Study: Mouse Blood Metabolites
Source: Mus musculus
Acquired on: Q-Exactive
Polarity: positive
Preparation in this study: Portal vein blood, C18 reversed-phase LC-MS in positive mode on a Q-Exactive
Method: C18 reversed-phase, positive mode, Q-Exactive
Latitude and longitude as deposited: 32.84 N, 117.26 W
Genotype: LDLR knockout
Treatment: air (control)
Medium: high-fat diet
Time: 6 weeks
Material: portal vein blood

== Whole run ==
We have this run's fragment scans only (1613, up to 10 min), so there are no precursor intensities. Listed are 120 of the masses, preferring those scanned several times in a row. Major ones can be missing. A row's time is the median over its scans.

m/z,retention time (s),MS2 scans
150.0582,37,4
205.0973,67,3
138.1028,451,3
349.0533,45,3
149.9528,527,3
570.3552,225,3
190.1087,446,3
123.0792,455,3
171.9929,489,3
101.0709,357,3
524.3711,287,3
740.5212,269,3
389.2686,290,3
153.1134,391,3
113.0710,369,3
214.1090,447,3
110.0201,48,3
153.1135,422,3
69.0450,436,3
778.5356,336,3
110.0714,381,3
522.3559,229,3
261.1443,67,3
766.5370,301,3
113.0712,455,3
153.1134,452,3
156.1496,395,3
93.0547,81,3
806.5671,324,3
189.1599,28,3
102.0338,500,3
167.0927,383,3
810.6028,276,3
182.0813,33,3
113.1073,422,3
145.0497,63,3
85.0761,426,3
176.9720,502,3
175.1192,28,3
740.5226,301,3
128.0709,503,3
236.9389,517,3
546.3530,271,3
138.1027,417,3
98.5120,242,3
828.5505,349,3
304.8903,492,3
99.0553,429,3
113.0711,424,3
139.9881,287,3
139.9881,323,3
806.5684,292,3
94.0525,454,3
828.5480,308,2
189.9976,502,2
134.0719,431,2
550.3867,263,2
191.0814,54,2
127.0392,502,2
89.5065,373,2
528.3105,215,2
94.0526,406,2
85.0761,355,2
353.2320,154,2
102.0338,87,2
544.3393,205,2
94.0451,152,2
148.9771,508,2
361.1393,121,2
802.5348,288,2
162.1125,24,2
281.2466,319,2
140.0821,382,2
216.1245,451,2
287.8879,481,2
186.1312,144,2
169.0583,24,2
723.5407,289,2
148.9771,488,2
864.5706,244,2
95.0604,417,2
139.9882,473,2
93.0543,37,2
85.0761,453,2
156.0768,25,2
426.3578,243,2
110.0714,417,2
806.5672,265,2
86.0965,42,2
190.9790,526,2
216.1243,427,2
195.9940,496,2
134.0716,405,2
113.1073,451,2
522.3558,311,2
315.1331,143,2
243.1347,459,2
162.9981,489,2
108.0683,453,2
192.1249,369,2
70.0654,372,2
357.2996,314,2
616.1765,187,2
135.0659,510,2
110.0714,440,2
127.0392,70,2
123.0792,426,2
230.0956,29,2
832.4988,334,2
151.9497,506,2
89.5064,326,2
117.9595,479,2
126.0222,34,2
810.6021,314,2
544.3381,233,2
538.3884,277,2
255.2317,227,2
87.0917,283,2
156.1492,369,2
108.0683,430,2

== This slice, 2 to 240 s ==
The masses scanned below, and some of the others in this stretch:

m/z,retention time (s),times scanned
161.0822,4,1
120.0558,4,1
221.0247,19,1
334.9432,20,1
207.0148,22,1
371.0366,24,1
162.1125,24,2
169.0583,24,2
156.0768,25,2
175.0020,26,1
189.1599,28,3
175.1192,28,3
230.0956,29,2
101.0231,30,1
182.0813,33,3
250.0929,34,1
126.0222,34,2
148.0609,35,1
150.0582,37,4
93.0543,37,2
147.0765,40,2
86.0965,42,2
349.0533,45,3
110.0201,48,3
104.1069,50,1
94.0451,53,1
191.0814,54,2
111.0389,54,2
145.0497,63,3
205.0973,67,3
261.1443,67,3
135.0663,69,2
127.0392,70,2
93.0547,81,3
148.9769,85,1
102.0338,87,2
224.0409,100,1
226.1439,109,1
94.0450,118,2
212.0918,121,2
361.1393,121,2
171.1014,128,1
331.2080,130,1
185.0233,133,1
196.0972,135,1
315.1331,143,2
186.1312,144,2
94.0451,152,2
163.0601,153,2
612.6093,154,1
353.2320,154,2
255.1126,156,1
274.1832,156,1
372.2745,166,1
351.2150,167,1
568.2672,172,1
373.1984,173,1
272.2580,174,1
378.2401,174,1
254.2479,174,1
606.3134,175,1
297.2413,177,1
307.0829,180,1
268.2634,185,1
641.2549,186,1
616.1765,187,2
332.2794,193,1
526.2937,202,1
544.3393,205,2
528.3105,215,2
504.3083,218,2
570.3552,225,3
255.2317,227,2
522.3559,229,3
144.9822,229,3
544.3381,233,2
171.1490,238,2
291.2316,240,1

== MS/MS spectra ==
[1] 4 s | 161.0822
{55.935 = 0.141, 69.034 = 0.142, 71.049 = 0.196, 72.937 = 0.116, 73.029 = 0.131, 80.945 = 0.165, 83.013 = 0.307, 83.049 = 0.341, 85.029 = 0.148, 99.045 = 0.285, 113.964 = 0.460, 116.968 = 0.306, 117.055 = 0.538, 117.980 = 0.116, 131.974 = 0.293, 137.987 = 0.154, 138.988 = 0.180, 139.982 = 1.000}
Composition C8H9N4+; not identified further. A better scan would help confirm this. Some main peaks are unassigned, so the spectrum may be mixed.

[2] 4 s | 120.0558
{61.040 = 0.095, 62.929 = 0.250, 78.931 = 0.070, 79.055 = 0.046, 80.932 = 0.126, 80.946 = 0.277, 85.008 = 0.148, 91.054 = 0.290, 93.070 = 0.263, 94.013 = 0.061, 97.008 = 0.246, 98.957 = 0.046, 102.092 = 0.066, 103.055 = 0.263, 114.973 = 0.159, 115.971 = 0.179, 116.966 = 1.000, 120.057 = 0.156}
Ion formula probably C6H6N3+. May be an in-source fragment. Some main peaks are unassigned, so the spectrum may be mixed.

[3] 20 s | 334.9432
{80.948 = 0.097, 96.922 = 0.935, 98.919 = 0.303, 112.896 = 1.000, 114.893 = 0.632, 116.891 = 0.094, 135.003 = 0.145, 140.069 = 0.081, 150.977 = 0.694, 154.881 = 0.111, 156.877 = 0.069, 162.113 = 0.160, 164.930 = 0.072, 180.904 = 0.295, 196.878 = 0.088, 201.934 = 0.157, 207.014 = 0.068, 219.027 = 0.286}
Likely inorganic or metal-containing ion. Estimated probability 0.65.

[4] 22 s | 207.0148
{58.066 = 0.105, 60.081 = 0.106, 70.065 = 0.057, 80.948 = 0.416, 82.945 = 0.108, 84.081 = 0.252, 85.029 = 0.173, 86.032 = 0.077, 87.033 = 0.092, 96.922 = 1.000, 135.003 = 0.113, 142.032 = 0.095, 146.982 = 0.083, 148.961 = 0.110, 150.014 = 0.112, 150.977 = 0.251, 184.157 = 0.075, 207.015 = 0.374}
By mass alone: 85.029 C4H5O2+, 70.065 C4H8N+. Commonly read as 85.029 (the acylcarnitine marker), though other structures fit.

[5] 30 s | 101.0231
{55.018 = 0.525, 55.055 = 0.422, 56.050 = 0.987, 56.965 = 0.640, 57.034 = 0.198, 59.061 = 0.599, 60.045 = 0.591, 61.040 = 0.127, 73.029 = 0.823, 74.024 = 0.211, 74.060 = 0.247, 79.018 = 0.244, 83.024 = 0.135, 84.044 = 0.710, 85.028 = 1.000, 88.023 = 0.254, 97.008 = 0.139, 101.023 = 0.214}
Ion formula probably C4H5O3+. This spectrum alone may not be enough to confirm it. Some main peaks are unassigned, so the spectrum may be mixed.

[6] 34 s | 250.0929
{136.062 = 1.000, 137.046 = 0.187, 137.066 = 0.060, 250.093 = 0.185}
Composition C10H12N5O3+; not identified further. Estimated probability 1.00.
Peak formulas, by exact mass:
  136.062 C5H6N5+
  137.046 C5H5N4O+
  250.093 C10H12N5O3+ (precursor)

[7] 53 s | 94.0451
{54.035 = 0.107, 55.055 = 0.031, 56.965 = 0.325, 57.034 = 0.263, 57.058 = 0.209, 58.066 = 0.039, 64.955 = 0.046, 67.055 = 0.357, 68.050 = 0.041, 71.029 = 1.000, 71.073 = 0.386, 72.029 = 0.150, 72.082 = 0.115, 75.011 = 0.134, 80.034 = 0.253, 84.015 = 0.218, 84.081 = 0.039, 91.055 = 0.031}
Unassigned.

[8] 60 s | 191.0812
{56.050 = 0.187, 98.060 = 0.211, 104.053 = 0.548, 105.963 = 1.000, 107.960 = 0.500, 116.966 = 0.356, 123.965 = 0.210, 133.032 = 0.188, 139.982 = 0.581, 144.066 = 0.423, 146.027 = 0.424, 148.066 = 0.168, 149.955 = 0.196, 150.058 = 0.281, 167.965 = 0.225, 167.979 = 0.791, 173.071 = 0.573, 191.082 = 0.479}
Ion formula probably C10H11N2O2+. Some main peaks are unassigned, so the spectrum may be mixed.

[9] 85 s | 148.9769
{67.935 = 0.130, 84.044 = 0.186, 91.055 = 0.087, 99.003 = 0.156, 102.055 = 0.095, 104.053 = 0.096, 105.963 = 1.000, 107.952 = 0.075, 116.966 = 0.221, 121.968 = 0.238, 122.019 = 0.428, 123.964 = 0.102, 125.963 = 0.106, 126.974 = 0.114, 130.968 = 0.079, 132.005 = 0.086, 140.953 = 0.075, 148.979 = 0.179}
Likely inorganic or metal-containing ion. Estimated probability 0.80.

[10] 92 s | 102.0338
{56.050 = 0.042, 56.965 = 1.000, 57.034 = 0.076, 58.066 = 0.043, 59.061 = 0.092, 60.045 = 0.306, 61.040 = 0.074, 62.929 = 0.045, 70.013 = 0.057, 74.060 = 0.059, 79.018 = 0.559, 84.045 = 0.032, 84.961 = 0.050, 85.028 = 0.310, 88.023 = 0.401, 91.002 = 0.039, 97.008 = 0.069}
No confident match or formula.

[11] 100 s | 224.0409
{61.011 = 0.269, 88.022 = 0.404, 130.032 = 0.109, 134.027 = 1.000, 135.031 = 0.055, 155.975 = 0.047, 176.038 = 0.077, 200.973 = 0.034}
C7H14NO3S2+; most likely C7H13NO3S2 as [M+H]+. No structure assigned. Estimated probability 0.85. Class: Carboxylic acids and derivatives.
Candidates for C7H13NO3S2 [M+H]+, with the chance of each:
  45% 2-acetamido-3-(methylsulfanylmethylsulfanyl)propanoic acid, CSCSCC(NC(C)=O)C(=O)O
  55% none of these
Peak formulas, by exact mass:
  61.011 C2H5S+
  88.022 C3H6NS+
  130.032 C5H8NOS+
  134.027 C4H8NO2S+
  176.038 C6H10NO3S+

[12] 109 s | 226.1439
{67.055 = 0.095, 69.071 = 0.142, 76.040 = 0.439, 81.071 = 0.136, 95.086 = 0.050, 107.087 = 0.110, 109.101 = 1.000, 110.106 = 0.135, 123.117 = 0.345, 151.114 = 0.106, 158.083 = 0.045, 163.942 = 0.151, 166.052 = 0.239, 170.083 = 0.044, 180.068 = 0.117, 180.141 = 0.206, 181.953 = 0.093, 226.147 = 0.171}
Ion formula probably C12H20NO3+. This spectrum alone may not be enough to confirm it. Estimated probability 0.78.
Peak formulas, by exact mass:
  67.055 C5H7+
  69.071 C5H9+
  76.040 C2H6NO2+
  81.071 C6H9+
  95.086 C7H11+
  109.101 C8H13+
  123.117 C9H15+

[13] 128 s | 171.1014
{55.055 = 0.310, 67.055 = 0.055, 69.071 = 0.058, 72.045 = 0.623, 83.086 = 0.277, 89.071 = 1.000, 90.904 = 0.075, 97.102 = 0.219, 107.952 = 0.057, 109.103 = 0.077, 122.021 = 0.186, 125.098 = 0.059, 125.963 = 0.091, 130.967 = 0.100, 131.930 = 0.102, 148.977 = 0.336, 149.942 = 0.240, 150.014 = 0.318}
Composition C9H15O3+; not identified further. Another ion of the same compound would help confirm this. Some main peaks are unassigned, so the spectrum may be mixed.

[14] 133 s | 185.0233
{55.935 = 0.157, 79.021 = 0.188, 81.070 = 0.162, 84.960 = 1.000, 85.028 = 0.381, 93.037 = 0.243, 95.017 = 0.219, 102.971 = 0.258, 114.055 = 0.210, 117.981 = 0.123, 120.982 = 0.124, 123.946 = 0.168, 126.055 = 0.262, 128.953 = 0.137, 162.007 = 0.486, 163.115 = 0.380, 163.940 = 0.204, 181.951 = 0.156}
Unknown.

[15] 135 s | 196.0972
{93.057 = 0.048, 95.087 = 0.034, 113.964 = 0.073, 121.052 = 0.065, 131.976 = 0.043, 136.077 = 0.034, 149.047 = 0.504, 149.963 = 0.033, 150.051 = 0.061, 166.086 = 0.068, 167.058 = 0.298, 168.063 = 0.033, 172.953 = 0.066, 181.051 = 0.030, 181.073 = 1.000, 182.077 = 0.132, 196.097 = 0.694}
C10H14NO3+; most likely C10H13NO3 as [M+H]+. No structure assigned. Estimated probability 0.82.
Peak formulas, by exact mass:
  149.047 C8H7NO2+•
  166.086 C9H12NO2+
  167.058 C8H9NO3+•
  181.073 C9H11NO3+•
  196.097 C10H14NO3+ (precursor)

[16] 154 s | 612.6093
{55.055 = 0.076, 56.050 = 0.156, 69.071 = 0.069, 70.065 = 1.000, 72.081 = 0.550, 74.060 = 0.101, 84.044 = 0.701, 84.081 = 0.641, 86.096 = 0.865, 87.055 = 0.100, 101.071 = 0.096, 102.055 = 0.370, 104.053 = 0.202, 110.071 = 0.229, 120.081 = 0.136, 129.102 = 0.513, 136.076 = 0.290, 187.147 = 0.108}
By mass alone: 136.076 C8H10NO+, 129.102 C6H13N2O+, 120.081 C8H10N+, 102.055 C4H8NO2+, 101.071 C4H9N2O+, 87.055 C3H7N2O+, 86.096 C5H12N+, 84.081 C5H10N+, 84.044 C4H6NO+, 74.060 C3H8NO+, 72.081 C4H10N+, 70.065 C4H8N+, 69.071 C5H9+, 56.050 C3H6N+, 55.055 C4H7+. Commonly read as 136.076 (tyrosine immonium), 86.096 (leucine or isoleucine immonium), 84.081 (lysine or pipecolate immonium), though other structures fit. Formula candidates: C42H78NO+, score 0.39.

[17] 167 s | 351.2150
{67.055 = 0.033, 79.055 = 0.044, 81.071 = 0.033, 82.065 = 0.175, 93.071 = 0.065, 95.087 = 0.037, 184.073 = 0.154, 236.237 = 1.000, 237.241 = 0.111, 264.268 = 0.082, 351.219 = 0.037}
Ion formula probably C20H31O5+. A better scan would help confirm this. Some main peaks are unassigned, so the spectrum may be mixed.

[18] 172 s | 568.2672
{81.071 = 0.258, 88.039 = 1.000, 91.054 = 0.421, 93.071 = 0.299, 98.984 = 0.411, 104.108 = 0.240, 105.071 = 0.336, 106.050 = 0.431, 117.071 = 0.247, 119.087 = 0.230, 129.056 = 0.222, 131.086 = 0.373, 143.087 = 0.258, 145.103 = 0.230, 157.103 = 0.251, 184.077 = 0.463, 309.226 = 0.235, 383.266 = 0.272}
Ion formula probably C28H43NO9P+. Estimated probability 0.69.
Peak formulas, by exact mass:
  81.071 C6H9+
  88.039 C3H6NO2+
  91.054 C7H7+
  98.984 H4O4P+
  104.108 C5H14NO+
  106.050 C3H8NO3+
  131.086 C10H11+
  184.077 C12H10NO+
  309.226 C15H33O6+

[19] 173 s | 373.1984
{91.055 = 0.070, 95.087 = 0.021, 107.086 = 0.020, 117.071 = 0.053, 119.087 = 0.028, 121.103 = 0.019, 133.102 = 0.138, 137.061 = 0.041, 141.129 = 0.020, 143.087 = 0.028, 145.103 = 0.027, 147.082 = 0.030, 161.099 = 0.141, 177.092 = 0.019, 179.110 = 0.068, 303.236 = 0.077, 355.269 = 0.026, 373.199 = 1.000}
Composition C20H30NaO5+; not identified further. Another ion of the same compound would help confirm this.

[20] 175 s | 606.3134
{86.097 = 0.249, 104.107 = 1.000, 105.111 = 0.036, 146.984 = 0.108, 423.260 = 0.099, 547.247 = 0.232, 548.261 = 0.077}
A weak lead: LPC 22:6;O, C30H50NO8P, [M+Na]+. Estimated probability 0.57.
Peak formulas, by exact mass:
  86.097 C5H12N+
  104.107 C5H14NO+
  146.984 C4H4O4P+

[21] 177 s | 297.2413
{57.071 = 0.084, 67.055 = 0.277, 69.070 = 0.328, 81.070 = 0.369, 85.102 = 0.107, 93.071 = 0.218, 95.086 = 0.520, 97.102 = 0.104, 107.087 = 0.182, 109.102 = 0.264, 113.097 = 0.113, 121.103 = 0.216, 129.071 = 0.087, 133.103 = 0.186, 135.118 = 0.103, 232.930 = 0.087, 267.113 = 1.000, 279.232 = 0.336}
Ion formula probably C18H33O3+. Estimated probability 0.84.
Peak formulas, by exact mass:
  57.071 C4H9+
  67.055 C5H7+
  69.070 C5H9+
  81.070 C6H9+
  85.102 C6H13+
  93.071 C7H9+
  95.086 C7H11+
  97.102 C7H13+
  107.087 C8H11+
  113.097 C7H13O+
  279.232 C18H31O2+

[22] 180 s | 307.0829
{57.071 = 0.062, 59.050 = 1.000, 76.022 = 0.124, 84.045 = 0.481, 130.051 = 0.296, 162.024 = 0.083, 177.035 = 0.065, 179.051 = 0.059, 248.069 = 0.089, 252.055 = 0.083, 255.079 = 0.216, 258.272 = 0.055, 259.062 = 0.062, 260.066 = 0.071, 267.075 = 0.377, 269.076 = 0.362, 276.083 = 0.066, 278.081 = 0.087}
By mass alone: 130.051 C5H8NO3+, 84.045 C4H6NO+, 59.050 C3H7O+, 57.071 C4H9+. Commonly read as 84.045 (glutamate or glutamine fragment), though other structures fit.

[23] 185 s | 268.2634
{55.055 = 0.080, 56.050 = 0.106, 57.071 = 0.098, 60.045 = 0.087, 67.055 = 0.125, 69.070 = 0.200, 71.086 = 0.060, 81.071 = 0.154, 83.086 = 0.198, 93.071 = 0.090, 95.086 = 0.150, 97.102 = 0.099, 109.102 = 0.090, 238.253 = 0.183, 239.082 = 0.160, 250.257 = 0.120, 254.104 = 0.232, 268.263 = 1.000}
Composition C17H34NO+; not identified further. Estimated probability 0.99.
Peak formulas, by exact mass:
  55.055 C4H7+
  56.050 C3H6N+
  57.071 C4H9+
  60.045 C2H6NO+
  67.055 C5H7+
  69.070 C5H9+
  71.086 C5H11+
  81.071 C6H9+
  83.086 C6H11+
  93.071 C7H9+
  95.086 C7H11+
  238.253 C16H32N+
  268.263 C17H34NO+ (precursor)

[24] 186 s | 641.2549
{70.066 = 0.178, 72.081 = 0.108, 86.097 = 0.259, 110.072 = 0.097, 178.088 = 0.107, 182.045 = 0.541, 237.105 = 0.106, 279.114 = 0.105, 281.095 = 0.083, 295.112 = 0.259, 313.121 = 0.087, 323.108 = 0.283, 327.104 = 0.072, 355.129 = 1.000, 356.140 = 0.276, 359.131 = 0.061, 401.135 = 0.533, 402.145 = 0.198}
By mass alone: 86.097 C5H12N+, 72.081 C4H10N+, 70.066 C4H8N+. Commonly read as 86.097 (leucine or isoleucine immonium), 70.066 (proline immonium), though other structures fit.

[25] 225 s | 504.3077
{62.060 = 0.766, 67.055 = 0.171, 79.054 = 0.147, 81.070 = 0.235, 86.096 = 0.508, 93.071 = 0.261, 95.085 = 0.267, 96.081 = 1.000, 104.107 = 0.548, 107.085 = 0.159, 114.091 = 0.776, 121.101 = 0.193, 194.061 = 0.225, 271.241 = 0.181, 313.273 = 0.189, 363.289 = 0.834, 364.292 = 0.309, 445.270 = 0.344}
Probably LPE 20:3, C25H46NO7P, as [M+H]+. A better scan would help confirm this. Estimated probability 0.83.
Peak formulas, by exact mass:
  62.060 C2H8NO+
  67.055 C5H7+
  79.054 C6H7+
  81.070 C6H9+
  86.096 C5H12N+
  93.071 C7H9+
  95.085 C7H11+
  96.081 C6H10N+
  104.107 C5H14NO+
  107.085 C8H11+
  114.091 C6H12NO+
  121.101 C9H13+
  194.061 C13H8NO+
  271.241 C20H31+
  313.273 C19H37O3+
  363.289 C23H39O3+
  445.270 C23H42O6P+

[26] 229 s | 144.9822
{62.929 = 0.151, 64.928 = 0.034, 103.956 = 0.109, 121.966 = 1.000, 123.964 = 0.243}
Likely inorganic or metal-containing ion. Estimated probability 0.80.

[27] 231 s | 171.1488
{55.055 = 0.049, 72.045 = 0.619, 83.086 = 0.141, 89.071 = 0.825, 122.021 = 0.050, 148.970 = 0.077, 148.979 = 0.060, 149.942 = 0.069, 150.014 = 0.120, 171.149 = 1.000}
Tentatively 3-Cyclohexyl-1,1-dimethylurea, CN(C)C(=O)NC1CCCCC1 (C9H18N2O, [M+H]+). Estimated probability 0.62.
Candidates for C9H18N2O [M+H]+, with the chance of each:
  62% 3-Cyclohexyl-1,1-dimethylurea, CN(C)C(=O)NC1CCCCC1
  38% none of these
Peak formulas, by exact mass:
  55.055 C4H7+
  72.045 C3H6NO+
  83.086 C6H11+
  89.071 C3H9N2O+
  171.149 C9H19N2O+ (precursor)

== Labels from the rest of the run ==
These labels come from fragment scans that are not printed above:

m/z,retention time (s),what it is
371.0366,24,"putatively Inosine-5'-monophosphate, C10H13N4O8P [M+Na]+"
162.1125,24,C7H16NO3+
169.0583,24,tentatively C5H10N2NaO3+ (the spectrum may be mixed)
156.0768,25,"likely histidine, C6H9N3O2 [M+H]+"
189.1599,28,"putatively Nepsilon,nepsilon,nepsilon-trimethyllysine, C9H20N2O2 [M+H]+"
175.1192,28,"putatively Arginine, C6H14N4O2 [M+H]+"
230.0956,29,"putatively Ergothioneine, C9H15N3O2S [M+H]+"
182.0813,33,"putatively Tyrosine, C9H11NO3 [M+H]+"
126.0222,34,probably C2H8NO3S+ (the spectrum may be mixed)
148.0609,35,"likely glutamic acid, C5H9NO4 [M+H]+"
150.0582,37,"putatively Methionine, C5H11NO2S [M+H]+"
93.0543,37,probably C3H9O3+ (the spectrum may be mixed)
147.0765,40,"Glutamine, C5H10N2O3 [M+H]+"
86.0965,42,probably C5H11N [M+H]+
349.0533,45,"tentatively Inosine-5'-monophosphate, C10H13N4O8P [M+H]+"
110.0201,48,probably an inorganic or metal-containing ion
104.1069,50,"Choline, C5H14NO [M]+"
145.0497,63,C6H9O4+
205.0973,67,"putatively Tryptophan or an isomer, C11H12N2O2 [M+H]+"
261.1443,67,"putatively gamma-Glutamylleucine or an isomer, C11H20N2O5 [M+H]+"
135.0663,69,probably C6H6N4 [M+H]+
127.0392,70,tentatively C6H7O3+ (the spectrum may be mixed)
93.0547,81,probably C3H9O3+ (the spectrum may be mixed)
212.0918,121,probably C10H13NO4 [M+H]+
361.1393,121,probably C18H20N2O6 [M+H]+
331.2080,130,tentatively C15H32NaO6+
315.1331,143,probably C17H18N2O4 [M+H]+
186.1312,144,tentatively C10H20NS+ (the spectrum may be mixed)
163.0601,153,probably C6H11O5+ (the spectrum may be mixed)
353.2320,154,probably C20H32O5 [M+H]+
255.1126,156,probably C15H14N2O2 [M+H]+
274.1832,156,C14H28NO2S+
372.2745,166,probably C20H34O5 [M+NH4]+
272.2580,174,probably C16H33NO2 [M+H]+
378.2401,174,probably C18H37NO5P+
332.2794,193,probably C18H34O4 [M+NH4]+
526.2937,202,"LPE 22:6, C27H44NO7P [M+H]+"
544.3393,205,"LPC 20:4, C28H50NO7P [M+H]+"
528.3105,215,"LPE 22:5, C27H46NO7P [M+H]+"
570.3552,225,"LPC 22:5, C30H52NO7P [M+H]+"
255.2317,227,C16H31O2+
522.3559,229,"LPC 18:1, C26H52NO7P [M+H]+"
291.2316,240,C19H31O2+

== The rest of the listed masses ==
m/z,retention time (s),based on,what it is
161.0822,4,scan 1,probably C8H9N4+ (the spectrum may be mixed)
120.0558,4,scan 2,tentatively C6H6N3+ (the spectrum may be mixed)
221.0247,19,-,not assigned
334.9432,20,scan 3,probably an inorganic or metal-containing ion
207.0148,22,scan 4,not assigned
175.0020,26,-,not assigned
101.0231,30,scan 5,tentatively C4H5O3+ (the spectrum may be mixed)
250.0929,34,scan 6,C10H12N5O3+
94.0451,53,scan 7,not assigned
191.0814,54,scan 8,tentatively C10H11N2O2+ (the spectrum may be mixed)
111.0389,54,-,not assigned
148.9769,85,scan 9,probably an inorganic or metal-containing ion
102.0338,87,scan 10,not assigned
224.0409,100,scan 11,probably C7H13NO3S2 [M+H]+
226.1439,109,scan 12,tentatively C12H20NO3+
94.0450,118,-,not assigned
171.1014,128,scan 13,probably C9H15O3+ (the spectrum may be mixed)
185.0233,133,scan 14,not assigned
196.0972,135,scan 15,probably C10H13NO3 [M+H]+
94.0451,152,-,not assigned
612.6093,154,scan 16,not assigned
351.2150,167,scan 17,tentatively C20H31O5+ (the spectrum may be mixed)
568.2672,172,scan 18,tentatively C28H43NO9P+
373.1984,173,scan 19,probably C20H30NaO5+
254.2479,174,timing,probably [M+H-H2O]+ of the molecule that gives 272.2580 (C16H33NO2)
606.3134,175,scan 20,"tentatively LPC 22:6;O, C30H50NO8P [M+Na]+"
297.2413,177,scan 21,tentatively C18H33O3+
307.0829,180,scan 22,not assigned
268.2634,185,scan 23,C17H34NO+
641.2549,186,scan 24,not assigned
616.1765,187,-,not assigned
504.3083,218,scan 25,"likely LPE 20:3, C25H46NO7P [M+H]+"
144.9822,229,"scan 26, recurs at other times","probably an inorganic or metal-containing ion (perhaps background, or a peak's tail)"
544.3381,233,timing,probably [M+Na]+ of the molecule that gives 522.3559 (LPC 18:1)
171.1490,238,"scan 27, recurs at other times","tentatively 3-Cyclohexyl-1,1-dimethylurea, C9H18N2O [M+H]+ (perhaps background, or a peak's tail)"

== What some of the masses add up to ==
- At 174 s, 2 masses probably come from one molecule, C16H33NO2: 272.2580 [M+H]+ and 254.2479 [M+H-H2O]+.
- At 229 s, 2 masses probably come from one molecule, LPC 18:1 (C26H52NO7P): 522.3559 [M+H]+ and 544.3381 [M+Na]+.